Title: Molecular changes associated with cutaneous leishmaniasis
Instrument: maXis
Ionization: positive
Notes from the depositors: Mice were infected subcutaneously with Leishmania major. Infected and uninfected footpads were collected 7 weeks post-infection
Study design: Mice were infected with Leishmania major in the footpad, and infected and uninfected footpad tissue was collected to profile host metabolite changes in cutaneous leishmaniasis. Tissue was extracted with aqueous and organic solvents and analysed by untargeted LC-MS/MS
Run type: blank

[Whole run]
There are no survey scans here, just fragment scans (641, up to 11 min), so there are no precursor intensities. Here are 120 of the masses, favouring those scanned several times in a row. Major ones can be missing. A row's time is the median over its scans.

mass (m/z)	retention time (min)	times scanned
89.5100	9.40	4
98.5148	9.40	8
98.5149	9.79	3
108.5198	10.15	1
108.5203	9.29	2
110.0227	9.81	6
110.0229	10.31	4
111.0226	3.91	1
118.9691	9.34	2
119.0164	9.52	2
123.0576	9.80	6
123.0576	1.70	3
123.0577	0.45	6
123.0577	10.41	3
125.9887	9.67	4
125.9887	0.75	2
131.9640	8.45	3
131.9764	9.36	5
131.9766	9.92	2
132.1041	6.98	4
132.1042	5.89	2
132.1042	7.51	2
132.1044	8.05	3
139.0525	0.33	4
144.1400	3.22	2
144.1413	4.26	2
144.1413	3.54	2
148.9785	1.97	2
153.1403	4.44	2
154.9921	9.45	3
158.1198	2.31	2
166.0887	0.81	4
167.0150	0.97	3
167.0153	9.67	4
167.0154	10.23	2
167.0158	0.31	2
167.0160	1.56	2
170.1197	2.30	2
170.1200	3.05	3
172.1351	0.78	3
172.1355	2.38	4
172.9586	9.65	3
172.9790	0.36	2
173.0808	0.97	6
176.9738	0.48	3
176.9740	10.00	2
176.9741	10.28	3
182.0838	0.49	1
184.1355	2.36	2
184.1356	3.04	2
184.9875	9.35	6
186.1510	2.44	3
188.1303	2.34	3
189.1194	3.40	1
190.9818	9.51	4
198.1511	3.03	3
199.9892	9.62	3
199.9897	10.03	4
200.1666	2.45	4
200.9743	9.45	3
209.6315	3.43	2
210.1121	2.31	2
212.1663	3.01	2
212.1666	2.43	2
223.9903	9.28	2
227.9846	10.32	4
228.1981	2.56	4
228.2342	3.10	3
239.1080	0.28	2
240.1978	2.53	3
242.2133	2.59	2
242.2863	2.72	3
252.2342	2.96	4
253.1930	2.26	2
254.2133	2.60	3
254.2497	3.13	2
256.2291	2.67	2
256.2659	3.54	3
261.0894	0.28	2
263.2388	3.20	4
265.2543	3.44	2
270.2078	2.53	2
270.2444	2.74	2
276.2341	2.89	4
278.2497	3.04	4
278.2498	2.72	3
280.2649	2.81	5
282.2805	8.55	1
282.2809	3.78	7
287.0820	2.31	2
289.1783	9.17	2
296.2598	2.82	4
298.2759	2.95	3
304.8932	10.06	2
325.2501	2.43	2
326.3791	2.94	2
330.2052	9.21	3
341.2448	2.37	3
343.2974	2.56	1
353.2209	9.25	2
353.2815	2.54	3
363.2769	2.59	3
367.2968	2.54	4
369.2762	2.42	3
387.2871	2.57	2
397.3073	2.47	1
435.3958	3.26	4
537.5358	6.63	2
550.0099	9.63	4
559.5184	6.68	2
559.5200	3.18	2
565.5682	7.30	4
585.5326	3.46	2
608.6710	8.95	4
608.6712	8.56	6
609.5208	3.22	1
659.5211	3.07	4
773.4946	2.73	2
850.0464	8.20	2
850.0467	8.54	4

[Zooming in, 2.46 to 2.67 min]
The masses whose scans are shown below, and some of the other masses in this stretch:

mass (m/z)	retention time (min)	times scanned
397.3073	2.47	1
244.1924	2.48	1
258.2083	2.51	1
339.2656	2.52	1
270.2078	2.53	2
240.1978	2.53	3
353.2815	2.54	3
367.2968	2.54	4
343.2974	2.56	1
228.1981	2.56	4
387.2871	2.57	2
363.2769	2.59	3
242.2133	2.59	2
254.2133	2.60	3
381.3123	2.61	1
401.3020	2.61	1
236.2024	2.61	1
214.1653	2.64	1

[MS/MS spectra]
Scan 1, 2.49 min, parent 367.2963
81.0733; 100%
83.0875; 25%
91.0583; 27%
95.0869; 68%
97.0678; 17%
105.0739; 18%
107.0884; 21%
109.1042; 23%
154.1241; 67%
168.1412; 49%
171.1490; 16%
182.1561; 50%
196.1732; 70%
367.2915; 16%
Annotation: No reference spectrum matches. No formula scored well.

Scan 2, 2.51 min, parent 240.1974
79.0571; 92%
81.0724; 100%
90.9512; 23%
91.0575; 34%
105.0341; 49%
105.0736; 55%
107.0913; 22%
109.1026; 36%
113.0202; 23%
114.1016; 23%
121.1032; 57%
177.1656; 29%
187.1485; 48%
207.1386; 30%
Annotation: Best ion formula, uncertain: C14H26NO2+. A better scan would help confirm this. Much of the strong signal is not assigned to this ion.

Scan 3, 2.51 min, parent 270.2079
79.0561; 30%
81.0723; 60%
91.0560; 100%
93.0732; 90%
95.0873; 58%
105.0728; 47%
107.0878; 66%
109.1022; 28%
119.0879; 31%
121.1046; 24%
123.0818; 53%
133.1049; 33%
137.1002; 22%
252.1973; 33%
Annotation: Best ion formula, uncertain: C15H28NO3+. A better scan would help confirm this. Much of the strong signal is not assigned to this ion.

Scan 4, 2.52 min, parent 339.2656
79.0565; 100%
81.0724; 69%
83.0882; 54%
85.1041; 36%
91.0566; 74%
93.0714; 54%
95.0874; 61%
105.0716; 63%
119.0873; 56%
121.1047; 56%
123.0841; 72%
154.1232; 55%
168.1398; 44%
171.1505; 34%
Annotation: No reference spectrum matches. No formula scored well.

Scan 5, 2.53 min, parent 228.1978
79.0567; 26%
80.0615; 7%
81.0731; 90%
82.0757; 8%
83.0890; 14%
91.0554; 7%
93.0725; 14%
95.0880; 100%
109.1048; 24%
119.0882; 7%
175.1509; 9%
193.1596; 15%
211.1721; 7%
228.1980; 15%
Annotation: The ion is C13H26NO2+. A better scan would help confirm this. Much of the strong signal is not assigned to this ion.

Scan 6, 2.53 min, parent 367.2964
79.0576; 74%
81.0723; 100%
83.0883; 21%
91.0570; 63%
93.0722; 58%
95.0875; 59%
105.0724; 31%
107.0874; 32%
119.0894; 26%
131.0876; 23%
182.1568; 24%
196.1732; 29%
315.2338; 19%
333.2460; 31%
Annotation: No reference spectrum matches. No formula scored well.

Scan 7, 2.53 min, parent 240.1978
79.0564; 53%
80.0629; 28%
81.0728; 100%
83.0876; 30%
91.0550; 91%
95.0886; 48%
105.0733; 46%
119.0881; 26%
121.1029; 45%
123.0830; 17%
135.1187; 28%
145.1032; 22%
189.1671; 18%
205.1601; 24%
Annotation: Best ion formula, uncertain: C14H26NO2+. A better scan would help confirm this. Much of the strong signal is not assigned to this ion.

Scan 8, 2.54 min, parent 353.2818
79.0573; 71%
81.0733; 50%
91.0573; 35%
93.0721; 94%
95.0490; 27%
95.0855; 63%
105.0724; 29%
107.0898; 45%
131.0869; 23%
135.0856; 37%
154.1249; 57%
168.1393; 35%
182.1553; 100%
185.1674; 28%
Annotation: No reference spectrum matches. No formula scored well.

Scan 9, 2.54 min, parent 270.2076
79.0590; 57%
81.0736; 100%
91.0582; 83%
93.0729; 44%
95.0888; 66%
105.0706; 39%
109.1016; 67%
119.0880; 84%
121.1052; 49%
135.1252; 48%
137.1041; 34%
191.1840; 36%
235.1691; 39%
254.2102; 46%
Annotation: Best ion formula, uncertain: C15H28NO3+. Much of the strong signal is not assigned to this ion.

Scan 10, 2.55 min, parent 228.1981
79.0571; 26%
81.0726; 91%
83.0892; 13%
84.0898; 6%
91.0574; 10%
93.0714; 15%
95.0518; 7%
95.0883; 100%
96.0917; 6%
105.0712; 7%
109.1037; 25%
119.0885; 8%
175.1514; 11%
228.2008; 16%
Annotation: The ion is C13H26NO2+. A better scan would help confirm this. Much of the strong signal is not assigned to this ion.

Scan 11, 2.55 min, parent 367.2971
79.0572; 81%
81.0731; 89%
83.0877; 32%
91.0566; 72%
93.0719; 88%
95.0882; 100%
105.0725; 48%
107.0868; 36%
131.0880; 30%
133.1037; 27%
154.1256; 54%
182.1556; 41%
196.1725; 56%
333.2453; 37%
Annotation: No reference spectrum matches. No formula scored well.

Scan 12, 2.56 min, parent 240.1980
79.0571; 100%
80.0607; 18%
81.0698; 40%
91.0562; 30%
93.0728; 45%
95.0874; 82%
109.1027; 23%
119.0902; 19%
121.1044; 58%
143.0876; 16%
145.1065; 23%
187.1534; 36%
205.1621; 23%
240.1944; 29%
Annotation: Best ion formula, uncertain: C14H26NO2+. Much of the strong signal is not assigned to this ion.

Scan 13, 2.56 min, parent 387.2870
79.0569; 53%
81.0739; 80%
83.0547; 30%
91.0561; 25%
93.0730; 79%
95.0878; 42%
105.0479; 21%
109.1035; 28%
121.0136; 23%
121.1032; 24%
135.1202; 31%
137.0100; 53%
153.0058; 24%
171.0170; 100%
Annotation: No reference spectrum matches. No formula scored well.

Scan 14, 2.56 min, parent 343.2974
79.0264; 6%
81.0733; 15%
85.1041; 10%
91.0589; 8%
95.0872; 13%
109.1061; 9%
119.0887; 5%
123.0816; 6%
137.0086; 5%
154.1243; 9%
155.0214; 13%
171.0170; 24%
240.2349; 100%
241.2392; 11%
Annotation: The ion is C19H39N2O3+. Class: Carboxylic acids and derivatives.
Assigned peaks:
- 240.2349 = C15H30NO+
- 154.1243 = C9H16NO+
- 123.0816 = C8H11O+
- 95.0872 = C7H11+

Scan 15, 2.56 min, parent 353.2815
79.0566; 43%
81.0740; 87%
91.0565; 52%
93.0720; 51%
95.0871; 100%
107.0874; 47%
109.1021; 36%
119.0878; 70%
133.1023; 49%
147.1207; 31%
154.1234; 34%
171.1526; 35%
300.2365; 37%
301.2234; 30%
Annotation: Best ion formula, uncertain: C20H37N2O3+. This ion alone may not settle the call. Much of the strong signal is not assigned to this ion.

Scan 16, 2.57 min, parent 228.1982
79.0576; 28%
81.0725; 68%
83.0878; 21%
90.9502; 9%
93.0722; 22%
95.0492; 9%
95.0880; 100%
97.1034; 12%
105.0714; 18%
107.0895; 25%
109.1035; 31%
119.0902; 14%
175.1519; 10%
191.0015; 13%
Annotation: The ion is C13H26NO2+. A better scan would help confirm this. Much of the strong signal is not assigned to this ion.

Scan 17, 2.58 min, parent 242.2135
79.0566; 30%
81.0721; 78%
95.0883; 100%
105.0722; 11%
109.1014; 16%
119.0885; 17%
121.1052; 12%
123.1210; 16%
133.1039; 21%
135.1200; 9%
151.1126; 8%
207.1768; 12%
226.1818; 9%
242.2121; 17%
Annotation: The ion is C14H28NO2+. Much of the strong signal is not assigned to this ion.

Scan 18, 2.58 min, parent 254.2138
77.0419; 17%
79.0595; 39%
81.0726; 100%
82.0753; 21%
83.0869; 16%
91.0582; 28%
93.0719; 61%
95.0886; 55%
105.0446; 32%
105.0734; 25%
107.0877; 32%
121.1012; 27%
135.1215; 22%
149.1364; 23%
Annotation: Best ion formula, uncertain: C15H28NO2+. A better scan would help confirm this. Much of the strong signal is not assigned to this ion.

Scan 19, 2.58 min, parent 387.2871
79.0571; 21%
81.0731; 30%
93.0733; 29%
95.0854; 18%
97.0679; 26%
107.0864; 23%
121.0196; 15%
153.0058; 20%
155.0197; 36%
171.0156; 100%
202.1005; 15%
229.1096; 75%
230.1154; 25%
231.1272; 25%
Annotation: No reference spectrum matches. No formula scored well.

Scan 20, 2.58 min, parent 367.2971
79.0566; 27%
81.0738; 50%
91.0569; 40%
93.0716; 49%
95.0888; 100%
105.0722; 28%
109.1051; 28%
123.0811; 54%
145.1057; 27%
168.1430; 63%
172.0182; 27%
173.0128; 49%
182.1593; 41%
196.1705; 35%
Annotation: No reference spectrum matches. No formula scored well.

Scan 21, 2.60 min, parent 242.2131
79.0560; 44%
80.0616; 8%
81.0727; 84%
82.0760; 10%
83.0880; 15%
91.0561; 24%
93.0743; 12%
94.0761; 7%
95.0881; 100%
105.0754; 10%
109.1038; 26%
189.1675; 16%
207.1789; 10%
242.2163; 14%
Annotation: The ion is C14H28NO2+. Much of the strong signal is not assigned to this ion.

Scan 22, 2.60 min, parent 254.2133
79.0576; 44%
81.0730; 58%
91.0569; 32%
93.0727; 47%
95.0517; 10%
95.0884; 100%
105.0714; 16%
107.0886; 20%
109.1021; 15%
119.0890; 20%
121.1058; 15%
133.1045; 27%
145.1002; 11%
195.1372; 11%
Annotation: Best ion formula, uncertain: C15H28NO2+. A better scan would help confirm this. Much of the strong signal is not assigned to this ion.

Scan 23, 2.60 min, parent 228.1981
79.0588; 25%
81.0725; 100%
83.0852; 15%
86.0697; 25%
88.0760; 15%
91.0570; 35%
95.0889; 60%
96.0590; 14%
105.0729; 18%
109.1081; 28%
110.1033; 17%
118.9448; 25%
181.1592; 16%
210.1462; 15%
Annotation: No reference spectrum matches. No formula scored well.

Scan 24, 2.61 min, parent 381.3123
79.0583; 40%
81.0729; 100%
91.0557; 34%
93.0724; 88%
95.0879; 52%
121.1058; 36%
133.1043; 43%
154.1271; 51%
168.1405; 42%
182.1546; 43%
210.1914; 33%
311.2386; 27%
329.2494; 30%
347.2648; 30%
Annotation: Best ion formula, uncertain: C22H41N2O3+. Much of the strong signal is not assigned to this ion.

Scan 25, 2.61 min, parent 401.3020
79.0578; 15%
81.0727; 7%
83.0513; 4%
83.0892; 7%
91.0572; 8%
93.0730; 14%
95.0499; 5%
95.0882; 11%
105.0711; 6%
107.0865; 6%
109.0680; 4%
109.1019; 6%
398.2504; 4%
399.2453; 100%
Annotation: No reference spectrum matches. No formula scored well.

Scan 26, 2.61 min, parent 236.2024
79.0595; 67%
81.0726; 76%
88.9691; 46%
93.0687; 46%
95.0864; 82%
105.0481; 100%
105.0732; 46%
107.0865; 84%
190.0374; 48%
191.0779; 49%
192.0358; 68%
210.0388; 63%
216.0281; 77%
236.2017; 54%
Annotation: Best ion formula, uncertain: C15H26NO+. This ion alone may not settle the call. Much of the strong signal is not assigned to this ion.

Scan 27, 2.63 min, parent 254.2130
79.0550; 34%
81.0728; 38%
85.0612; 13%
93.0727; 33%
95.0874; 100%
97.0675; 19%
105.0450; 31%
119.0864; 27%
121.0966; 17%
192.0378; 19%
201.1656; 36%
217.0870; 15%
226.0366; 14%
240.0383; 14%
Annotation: Best ion formula, uncertain: C15H28NO2+. Much of the strong signal is not assigned to this ion.

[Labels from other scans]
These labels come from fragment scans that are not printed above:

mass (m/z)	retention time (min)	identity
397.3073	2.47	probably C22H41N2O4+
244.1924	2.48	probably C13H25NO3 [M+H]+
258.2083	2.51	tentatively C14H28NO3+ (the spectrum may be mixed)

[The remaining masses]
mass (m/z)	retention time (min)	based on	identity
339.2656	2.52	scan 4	unlabelled
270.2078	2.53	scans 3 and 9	tentatively C15H28NO3+ (the spectrum may be mixed)
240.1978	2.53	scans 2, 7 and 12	tentatively C14H26NO2+ (the spectrum may be mixed)
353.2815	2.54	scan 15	tentatively C20H37N2O3+ (the spectrum may be mixed)
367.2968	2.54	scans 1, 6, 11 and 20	unlabelled
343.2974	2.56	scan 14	C19H39N2O3+
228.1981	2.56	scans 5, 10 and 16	probably C13H26NO2+ (the spectrum may be mixed)
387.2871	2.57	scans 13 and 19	unlabelled
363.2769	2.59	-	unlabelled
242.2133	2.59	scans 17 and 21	probably C14H28NO2+ (the spectrum may be mixed)
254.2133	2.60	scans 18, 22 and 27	tentatively C15H28NO2+ (the spectrum may be mixed)
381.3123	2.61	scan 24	tentatively C22H41N2O3+ (the spectrum may be mixed)
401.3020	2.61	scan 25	unlabelled
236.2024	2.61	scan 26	tentatively C15H26NO+ (the spectrum may be mixed)
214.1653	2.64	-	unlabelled